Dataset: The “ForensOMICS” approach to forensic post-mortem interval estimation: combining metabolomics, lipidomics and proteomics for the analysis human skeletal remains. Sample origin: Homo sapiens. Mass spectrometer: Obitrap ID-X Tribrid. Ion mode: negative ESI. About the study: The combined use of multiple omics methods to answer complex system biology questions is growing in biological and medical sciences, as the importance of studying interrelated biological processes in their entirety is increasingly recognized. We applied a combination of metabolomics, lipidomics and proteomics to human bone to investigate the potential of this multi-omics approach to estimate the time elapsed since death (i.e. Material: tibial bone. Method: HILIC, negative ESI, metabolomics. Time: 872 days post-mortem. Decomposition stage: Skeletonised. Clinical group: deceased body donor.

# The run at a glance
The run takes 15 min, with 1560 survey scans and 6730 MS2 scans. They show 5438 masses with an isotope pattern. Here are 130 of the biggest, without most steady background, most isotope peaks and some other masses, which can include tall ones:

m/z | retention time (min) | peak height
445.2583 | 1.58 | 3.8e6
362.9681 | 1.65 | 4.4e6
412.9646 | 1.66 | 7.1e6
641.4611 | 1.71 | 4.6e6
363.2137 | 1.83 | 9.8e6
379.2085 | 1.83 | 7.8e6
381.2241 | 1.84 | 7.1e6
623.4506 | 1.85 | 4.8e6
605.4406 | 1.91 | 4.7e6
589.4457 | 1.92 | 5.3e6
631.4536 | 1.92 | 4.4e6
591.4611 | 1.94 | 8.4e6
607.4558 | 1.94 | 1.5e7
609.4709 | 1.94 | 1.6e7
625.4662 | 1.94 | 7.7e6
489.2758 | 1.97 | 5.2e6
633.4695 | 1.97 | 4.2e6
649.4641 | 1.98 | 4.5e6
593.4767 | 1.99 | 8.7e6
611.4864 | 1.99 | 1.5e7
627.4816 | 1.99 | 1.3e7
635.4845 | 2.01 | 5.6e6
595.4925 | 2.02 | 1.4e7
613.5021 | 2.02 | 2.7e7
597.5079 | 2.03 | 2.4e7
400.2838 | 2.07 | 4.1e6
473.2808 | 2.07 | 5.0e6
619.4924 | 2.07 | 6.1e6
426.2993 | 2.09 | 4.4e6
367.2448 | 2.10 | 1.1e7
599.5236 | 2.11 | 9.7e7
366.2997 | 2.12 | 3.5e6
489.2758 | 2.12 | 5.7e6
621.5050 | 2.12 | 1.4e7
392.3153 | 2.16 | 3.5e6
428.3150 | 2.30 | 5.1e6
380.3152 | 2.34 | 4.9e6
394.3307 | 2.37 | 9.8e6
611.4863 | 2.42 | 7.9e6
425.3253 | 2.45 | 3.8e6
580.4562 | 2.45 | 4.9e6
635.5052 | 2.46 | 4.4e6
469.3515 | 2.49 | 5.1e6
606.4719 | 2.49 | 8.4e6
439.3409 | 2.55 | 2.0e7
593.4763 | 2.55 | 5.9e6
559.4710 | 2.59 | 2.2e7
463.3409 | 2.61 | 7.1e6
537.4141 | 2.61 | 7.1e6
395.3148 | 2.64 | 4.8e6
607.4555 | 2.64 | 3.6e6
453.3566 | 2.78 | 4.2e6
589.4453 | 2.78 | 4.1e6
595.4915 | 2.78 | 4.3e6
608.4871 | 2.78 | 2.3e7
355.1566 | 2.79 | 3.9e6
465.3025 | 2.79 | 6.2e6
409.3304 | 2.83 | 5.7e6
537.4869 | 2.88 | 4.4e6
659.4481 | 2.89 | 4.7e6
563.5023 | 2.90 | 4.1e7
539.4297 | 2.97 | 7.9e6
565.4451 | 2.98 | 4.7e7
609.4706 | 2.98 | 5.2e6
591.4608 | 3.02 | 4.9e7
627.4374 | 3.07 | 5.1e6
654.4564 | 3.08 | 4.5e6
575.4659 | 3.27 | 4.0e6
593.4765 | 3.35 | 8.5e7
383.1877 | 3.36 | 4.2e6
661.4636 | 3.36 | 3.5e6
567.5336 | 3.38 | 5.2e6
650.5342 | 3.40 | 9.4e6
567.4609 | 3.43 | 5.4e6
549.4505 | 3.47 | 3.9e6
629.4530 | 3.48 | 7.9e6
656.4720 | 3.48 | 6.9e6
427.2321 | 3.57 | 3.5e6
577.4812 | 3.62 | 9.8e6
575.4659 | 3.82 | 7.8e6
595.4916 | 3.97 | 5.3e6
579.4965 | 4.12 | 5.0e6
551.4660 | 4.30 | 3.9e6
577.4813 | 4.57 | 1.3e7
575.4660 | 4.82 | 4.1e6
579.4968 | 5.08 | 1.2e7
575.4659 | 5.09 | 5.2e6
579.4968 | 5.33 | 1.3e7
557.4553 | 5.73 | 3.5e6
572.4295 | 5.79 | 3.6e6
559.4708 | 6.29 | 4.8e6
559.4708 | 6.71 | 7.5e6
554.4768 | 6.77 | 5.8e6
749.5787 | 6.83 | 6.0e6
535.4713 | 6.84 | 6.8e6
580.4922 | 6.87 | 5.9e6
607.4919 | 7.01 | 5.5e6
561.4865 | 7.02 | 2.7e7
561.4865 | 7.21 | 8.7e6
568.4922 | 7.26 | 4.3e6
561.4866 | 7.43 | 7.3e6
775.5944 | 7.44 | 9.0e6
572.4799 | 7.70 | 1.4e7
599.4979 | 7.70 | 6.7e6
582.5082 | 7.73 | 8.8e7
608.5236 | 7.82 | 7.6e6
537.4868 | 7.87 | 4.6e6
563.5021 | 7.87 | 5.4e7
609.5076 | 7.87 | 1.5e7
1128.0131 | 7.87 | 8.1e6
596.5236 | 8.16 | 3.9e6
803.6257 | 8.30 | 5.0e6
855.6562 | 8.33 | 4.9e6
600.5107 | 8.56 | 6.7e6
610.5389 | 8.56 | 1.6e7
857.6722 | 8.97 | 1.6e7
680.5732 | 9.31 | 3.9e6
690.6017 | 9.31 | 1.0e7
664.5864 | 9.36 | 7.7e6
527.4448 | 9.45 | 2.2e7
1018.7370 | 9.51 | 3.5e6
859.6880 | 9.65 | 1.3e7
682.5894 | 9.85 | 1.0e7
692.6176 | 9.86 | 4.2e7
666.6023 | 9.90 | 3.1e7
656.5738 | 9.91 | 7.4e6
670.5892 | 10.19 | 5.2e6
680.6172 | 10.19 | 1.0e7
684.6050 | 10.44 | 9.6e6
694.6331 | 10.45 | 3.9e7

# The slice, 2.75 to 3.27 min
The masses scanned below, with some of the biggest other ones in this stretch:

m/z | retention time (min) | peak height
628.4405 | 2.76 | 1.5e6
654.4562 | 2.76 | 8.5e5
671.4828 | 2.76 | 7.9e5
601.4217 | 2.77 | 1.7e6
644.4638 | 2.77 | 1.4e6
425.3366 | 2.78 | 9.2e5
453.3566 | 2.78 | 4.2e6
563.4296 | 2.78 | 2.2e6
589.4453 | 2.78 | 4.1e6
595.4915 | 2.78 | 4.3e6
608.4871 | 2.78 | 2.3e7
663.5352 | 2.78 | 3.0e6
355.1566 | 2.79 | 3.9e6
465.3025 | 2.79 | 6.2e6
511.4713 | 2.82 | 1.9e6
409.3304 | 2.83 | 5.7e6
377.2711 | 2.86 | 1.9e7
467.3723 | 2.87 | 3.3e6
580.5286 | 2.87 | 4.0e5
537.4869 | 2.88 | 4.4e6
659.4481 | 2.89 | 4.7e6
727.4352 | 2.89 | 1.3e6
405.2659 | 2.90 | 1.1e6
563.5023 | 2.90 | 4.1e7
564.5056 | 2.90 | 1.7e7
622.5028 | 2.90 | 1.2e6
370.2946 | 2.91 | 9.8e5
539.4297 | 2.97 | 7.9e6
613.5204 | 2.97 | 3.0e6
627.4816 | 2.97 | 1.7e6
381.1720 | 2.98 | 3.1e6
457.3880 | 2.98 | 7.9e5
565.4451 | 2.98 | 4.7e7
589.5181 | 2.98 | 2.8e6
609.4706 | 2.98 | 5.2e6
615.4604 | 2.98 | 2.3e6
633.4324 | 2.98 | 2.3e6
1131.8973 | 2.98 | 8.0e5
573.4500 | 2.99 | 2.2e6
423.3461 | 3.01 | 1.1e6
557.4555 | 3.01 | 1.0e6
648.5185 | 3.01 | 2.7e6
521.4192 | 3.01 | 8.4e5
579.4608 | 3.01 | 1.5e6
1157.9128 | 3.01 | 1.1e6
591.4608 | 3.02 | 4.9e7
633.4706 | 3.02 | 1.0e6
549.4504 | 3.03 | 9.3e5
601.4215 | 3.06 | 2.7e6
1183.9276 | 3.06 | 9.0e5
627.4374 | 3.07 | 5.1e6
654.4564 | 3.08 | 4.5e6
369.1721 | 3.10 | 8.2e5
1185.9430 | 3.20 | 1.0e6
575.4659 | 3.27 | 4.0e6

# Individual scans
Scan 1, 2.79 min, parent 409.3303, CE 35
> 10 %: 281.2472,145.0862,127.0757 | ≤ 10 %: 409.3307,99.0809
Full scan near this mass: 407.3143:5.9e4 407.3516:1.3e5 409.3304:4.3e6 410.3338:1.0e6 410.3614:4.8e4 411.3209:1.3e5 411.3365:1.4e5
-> Likely formula C25H46O4 ([M-H]-, ion C25H45O4-).
Peaks: 99.0809 C6H11O-; 127.0757 C7H11O2-; 145.0862 C7H13O3-; 281.2472 C18H33O2-; 409.3307 C25H45O4- precursor

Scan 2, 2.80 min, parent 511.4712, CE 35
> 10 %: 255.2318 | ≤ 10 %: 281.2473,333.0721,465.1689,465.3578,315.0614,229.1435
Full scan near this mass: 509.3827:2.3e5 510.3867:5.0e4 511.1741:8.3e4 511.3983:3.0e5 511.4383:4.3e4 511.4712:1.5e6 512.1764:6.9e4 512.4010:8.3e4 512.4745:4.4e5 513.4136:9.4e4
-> Composition C32H63O4-; not identified further.
Peaks: 255.2318 C16H31O2-; 281.2473 C18H33O2-

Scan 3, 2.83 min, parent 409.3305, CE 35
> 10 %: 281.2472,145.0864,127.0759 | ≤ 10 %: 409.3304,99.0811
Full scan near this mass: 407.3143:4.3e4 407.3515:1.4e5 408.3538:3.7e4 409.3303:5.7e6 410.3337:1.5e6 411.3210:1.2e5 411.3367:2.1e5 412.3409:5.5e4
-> Likely formula C25H46O4 ([M-H]-, ion C25H45O4-).
Peaks: 99.0811 C6H11O-; 127.0759 C7H11O2-; 145.0864 C7H13O3-; 281.2472 C18H33O2-; 409.3304 C25H45O4- precursor

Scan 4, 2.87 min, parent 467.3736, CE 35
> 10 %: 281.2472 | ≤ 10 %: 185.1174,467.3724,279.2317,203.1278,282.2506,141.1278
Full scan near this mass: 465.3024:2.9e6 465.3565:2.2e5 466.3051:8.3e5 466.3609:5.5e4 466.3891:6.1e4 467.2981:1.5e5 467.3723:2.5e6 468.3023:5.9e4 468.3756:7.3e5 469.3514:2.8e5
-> Likely formula C28H52O5 ([M-H]-, ion C28H51O5-).
Candidates for C28H52O5 [M-H]-, with the chance of each: CCCCCCCCC=CCCCCCCCC(=O)OC(CCCCCCCO)CC(=O)O (in silico), p=0.05; CCCCCCCCC=CCCCCCCCC(=O)OC(CCCCCC(C)O)CC(=O)O (in silico), p=0.03; none of these, p=0.92
Peaks: 185.1174 C10H17O3-; 281.2472 C18H33O2-; 467.3724 C28H51O5- precursor

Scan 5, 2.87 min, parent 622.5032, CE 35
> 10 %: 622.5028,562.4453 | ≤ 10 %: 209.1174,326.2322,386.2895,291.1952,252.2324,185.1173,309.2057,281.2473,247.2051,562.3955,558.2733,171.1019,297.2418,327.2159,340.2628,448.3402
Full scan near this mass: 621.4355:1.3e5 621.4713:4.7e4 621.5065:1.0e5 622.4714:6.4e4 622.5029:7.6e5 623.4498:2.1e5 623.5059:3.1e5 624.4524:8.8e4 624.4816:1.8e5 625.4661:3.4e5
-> Ion formula probably C37H68NO6-.
Peaks: 171.1019 C9H15O3-; 185.1173 C10H17O3-; 209.1174 C12H17O3-; 247.2051 C17H27O-; 252.2324 C16H30NO-; 281.2473 C18H33O2-; 291.1952 C18H27O3-; 309.2057 C18H29O4-; 326.2322 C18H32NO4-; 386.2895 C21H40NO5-; 562.4453 C34H60NO5- (C3H8O lost); 622.5028 C37H68NO6- precursor

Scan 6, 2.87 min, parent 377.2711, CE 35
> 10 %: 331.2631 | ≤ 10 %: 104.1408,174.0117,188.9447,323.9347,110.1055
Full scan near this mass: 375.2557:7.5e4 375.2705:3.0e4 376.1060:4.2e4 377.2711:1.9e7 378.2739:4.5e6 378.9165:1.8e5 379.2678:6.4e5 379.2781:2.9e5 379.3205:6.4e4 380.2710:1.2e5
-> Ion formula probably C23H37O4-.
Peaks: 331.2631 C22H35O2- (CH2O2 lost)

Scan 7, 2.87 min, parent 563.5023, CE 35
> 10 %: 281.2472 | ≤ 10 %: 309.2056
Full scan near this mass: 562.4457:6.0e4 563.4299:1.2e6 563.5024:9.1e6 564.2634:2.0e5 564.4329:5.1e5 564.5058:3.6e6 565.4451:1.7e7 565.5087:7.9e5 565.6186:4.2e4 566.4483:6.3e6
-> Composition C36H67O4-; not identified further. Class: Fatty Acyls.
Peaks: 281.2472 C18H33O2-

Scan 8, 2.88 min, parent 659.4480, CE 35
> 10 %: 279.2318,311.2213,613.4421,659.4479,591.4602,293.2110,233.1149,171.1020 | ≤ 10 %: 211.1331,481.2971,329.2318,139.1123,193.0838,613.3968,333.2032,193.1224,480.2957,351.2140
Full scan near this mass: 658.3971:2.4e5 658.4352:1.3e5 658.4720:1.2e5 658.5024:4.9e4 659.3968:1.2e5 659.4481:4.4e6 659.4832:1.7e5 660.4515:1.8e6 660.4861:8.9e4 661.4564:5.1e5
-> Ion formula probably C37H64NaO8-. Another ion of the same compound would help confirm this.
Peaks: 139.1123 C9H15O-; 171.1020 C9H15O3-; 193.0838 C9H14NaO3-; 193.1224 C12H17O2-; 211.1331 C12H19O3-; 233.1149 C12H18NaO3-; 613.4421 C36H62NaO6- (CH2O2 lost); 659.4479 C37H64NaO8- precursor

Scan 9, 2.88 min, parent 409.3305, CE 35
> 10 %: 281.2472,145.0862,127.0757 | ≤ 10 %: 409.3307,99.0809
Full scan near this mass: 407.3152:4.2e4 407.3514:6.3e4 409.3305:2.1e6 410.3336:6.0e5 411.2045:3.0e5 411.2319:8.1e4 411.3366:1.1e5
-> Likely formula C25H46O4 ([M-H]-, ion C25H45O4-).
Peaks: 99.0809 C6H11O-; 127.0757 C7H11O2-; 145.0862 C7H13O3-; 281.2472 C18H33O2-; 409.3307 C25H45O4- precursor

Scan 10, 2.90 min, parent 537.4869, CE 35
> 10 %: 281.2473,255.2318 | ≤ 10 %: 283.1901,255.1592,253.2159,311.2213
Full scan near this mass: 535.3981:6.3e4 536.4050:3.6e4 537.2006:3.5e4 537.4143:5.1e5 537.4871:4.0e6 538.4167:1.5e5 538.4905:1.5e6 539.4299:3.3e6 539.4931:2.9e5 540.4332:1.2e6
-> Composition C34H65O4-; not identified further. Class: Fatty Acyls.
Peaks: 255.2318 C16H31O2-; 281.2473 C18H33O2-

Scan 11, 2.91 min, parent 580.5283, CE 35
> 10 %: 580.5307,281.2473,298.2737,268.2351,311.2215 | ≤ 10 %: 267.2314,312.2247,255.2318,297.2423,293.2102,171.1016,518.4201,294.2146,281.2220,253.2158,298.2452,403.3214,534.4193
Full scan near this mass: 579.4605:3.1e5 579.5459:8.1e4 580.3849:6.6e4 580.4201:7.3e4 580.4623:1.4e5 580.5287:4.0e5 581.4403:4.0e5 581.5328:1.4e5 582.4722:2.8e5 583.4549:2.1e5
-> Ion formula probably C36H70NO4-. A better scan would help confirm this.
Peaks: 171.1016 C9H15O3-; 255.2318 C16H31O2-; 267.2314 C17H31O2-; 281.2473 C18H33O2-; 293.2102 C18H29O3-; 297.2423 C18H33O3-; 298.2737 C18H36NO2-; 311.2215 C18H31O4-; 580.5307 C36H70NO4- precursor

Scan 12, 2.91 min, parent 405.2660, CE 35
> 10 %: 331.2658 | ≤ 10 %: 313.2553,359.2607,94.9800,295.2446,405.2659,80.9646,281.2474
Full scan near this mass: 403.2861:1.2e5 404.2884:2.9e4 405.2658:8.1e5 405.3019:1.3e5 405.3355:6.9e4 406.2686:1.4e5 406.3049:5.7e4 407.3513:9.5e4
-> Precursor loses C2H2O3 to 331.2658. Formula candidates: C24H37O5- 0.62; C21H41O5S- 0.24; C23H38N2O2P- 0.14. Under C24H37O5-: fragment formulas: 359.2607 C23H35O3-, 331.2658 C22H35O2-, 313.2553 C22H33O-.

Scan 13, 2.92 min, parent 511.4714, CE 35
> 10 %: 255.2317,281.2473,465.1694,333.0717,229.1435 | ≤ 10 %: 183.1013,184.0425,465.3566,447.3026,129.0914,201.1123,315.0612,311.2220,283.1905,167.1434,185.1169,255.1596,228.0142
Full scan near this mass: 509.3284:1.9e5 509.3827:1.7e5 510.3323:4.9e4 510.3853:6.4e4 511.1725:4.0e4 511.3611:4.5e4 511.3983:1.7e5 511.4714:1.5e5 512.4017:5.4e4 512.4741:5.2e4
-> Composition C32H63O4-; not identified further.
Peaks: 129.0914 C7H13O2-; 183.1013 C10H15O3-; 201.1123 C10H17O4-; 229.1435 C12H21O4-; 255.2317 C16H31O2-; 281.2473 C18H33O2-

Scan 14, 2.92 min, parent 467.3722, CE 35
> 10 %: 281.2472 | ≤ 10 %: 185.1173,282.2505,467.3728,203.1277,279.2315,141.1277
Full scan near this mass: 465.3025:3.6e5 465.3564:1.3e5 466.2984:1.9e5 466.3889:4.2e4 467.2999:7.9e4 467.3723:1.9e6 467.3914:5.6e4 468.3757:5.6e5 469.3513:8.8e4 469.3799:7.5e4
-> Likely formula C28H52O5 ([M-H]-, ion C28H51O5-).
Candidates for C28H52O5 [M-H]-, with the chance of each: CCCCCCCCC=CCCCCCCCC(=O)OC(CCCCCCCO)CC(=O)O (in silico), p=0.05; CCCCCCCCC=CCCCCCCCC(=O)OC(CCCCCC(C)O)CC(=O)O (in silico), p=0.03; none of these, p=0.92
Peaks: 185.1173 C10H17O3-; 281.2472 C18H33O2-; 467.3728 C28H51O5- precursor

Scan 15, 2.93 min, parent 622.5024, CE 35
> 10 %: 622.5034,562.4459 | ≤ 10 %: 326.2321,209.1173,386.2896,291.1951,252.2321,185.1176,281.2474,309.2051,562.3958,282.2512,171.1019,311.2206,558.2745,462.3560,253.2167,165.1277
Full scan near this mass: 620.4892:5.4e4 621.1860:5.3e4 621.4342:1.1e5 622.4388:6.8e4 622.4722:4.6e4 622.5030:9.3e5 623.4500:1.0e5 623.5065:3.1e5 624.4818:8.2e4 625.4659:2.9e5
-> Ion formula probably C37H68NO6-.
Peaks: 171.1019 C9H15O3-; 185.1176 C10H17O3-; 209.1173 C12H17O3-; 252.2321 C16H30NO-; 281.2474 C18H33O2-; 291.1951 C18H27O3-; 309.2051 C18H29O4-; 326.2321 C18H32NO4-; 386.2896 C21H40NO5-; 562.4459 C34H60NO5- (C3H8O lost); 622.5034 C37H68NO6- precursor

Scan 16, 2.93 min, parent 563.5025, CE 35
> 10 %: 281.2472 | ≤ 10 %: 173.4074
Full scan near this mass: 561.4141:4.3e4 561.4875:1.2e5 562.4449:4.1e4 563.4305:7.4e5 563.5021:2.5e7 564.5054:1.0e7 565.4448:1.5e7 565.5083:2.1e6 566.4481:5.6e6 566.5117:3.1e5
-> Composition C36H67O4-; not identified further. A better scan would help confirm this.
Peaks: 281.2472 C18H33O2-

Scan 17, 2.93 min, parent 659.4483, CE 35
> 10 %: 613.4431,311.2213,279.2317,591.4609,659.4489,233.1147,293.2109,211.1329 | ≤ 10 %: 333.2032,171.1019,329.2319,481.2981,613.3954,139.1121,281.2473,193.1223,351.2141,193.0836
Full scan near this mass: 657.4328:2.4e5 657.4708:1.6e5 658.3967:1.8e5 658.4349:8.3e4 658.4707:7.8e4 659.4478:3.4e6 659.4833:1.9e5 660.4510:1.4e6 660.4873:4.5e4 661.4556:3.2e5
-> Ion formula probably C37H64NaO8-. Another ion of the same compound would help confirm this.
Peaks: 139.1121 C9H15O-; 171.1019 C9H15O3-; 211.1329 C12H19O3-; 233.1147 C12H18NaO3-; 613.4431 C36H62NaO6- (CH2O2 lost); 659.4489 C37H64NaO8- precursor

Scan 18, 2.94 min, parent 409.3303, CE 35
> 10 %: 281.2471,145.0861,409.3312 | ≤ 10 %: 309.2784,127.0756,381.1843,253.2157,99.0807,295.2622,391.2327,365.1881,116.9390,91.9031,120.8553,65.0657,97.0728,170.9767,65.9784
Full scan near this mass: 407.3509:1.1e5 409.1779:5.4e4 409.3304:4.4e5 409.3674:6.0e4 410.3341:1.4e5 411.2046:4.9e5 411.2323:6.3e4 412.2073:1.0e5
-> Likely formula C25H46O4 ([M-H]-, ion C25H45O4-).
Peaks: 99.0807 C6H11O-; 127.0756 C7H11O2-; 145.0861 C7H13O3-; 253.2157 C16H29O2-; 281.2471 C18H33O2-; 295.2622 C19H35O2-; 309.2784 C20H37O2-; 409.3312 C25H45O4- precursor

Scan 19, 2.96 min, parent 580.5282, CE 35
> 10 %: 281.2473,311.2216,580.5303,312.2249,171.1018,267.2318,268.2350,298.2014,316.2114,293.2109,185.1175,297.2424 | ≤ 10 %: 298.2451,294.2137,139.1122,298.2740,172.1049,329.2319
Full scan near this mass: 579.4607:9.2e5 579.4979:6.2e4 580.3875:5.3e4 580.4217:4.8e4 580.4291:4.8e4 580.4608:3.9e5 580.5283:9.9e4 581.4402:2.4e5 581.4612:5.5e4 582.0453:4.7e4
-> Ion formula probably C36H70NO4-. A better scan would help confirm this. The spectrum may be mixed.
Peaks: 139.1122 C9H15O-; 171.1018 C9H15O3-; 185.1175 C10H17O3-; 267.2318 C17H31O2-; 281.2473 C18H33O2-; 293.2109 C18H29O3-; 297.2424 C18H33O3-; 298.2014 C16H28NO4-; 298.2740 C18H36NO2-; 311.2216 C18H31O4-; 580.5303 C36H70NO4- precursor

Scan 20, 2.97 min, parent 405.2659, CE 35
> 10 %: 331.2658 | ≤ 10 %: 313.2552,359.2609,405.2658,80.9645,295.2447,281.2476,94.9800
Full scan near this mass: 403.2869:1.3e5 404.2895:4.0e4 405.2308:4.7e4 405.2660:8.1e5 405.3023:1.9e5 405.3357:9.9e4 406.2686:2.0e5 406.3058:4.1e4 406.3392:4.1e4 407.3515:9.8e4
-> Precursor loses C2H2O3 to 331.2658. Formula candidates: C24H37O5- 0.61; C21H41O5S- 0.14. Under C24H37O5-: assigned ions: 359.2609 C23H35O3-, 331.2658 C22H35O2-, 313.2552 C22H33O-.

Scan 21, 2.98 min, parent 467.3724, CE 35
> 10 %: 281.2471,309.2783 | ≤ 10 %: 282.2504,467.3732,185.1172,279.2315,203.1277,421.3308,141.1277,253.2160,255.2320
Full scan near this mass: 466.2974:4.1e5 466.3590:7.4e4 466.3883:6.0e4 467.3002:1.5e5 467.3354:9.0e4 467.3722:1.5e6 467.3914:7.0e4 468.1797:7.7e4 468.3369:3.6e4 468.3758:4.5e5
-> Likely formula C28H52O5 ([M-H]-, ion C28H51O5-).
Candidates for C28H52O5 [M-H]-, with the chance of each: CCCCCCCCC=CCCCCCCCC(=O)OC(CCCCCCCO)CC(=O)O (in silico), p=0.05; CCCCCCCCC=CCCCCCCCC(=O)OC(CCCCCC(C)O)CC(=O)O (in silico), p=0.03; none of these, p=0.92
Peaks: 281.2471 C18H33O2-; 309.2783 C20H37O2-; 467.3732 C28H51O5- precursor

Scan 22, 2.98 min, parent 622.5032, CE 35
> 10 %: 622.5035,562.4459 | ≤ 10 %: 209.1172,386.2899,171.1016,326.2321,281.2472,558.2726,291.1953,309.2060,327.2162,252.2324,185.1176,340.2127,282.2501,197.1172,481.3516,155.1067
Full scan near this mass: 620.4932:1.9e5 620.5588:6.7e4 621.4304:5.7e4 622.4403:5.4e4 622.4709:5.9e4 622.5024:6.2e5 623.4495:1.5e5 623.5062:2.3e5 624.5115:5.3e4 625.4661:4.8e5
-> Ion formula probably C37H68NO6-.
Peaks: 155.1067 C9H15O2-; 171.1016 C9H15O3-; 185.1176 C10H17O3-; 197.1172 C11H17O3-; 209.1172 C12H17O3-; 252.2324 C16H30NO-; 281.2472 C18H33O2-; 291.1953 C18H27O3-; 309.2060 C18H29O4-; 326.2321 C18H32NO4-; 327.2162 C18H31O5-; 340.2127 C18H30NO5-; 386.2899 C21H40NO5-; 481.3516 C28H49O6-; 562.4459 C34H60NO5- (C3H8O lost); 622.5035 C37H68NO6- precursor

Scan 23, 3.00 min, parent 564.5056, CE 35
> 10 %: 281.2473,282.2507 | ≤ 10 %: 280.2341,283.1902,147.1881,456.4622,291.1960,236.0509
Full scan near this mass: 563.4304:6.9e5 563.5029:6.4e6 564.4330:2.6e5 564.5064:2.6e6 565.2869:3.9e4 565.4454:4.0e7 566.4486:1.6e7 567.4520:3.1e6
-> Composition C36H67O4-; not identified further. The selected precursor is its M+1 isotope peak.

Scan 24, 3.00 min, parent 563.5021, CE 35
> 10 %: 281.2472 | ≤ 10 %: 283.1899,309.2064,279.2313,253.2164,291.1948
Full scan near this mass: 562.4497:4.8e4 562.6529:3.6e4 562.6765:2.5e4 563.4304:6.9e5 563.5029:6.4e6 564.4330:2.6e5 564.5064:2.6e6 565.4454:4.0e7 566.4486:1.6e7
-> Composition C36H67O4-; not identified further.
Peaks: 281.2472 C18H33O2-

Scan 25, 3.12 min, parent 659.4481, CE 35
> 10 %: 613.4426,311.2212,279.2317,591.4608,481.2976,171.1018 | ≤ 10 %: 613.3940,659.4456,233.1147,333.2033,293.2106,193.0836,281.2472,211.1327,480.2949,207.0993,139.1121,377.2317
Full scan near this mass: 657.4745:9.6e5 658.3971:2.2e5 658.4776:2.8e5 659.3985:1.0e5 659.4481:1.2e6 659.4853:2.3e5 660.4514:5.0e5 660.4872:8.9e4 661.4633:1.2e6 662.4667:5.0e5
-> Precursor loses CH2O2 to 613.4426. Formula candidates: C34H63N2O10- 0.40.

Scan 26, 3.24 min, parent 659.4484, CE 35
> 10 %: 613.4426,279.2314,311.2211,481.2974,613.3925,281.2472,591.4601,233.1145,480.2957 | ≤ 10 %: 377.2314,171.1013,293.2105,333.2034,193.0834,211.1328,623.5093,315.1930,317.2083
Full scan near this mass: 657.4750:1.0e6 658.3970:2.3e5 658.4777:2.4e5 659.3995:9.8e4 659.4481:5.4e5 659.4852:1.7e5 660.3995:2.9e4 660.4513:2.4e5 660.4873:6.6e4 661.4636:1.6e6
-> Precursor loses CH2O2 to 613.4426. Formula candidates: C34H63N2O10- 0.35.

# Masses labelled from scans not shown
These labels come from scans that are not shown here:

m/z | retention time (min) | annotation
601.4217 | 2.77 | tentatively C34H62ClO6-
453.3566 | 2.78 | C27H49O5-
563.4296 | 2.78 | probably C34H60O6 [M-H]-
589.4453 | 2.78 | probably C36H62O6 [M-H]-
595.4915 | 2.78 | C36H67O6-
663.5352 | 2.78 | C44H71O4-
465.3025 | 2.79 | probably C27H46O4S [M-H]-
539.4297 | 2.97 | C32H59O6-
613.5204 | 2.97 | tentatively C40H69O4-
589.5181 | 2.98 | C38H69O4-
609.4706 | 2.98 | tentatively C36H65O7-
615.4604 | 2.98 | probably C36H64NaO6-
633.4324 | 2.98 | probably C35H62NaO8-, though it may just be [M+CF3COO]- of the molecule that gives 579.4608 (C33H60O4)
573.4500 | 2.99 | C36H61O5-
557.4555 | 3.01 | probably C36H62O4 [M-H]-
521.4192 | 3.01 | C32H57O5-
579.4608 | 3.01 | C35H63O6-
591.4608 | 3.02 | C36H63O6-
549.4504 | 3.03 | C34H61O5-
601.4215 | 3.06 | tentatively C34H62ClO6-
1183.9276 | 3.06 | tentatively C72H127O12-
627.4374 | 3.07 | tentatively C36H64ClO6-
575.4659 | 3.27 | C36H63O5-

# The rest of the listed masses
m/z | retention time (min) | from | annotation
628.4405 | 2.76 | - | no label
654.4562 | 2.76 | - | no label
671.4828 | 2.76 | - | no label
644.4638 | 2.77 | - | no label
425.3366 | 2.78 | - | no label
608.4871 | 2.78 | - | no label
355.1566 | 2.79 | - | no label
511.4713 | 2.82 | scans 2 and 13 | C32H63O4-
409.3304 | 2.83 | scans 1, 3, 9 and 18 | probably C25H46O4 [M-H]-
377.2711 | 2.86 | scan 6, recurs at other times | tentatively C23H37O4- (perhaps background, or a peak's tail)
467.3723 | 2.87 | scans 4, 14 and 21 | probably C28H52O5 [M-H]-
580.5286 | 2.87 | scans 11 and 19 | tentatively C36H70NO4-
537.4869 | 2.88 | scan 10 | C34H65O4-
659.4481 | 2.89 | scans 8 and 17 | tentatively C37H64NaO8-
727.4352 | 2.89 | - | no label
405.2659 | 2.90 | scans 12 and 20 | no label
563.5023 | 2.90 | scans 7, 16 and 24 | C36H67O4-
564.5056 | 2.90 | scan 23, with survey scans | probably an isotope peak of 563.5023
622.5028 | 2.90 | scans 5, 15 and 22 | tentatively C37H68NO6-
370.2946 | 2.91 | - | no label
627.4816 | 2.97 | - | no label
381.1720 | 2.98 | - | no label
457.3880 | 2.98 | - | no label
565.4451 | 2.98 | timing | probably [M+HCOO]- of the molecule that gives 579.4608 (C33H60O4)
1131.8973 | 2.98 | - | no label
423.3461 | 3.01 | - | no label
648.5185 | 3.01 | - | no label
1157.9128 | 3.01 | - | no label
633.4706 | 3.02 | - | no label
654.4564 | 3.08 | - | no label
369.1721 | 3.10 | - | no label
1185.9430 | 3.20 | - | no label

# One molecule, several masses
- At 3.01 min, 2 masses probably come from one molecule, C33H60O4: 579.4608 [M+CH3COO]- and 565.4451 [M+HCOO]-.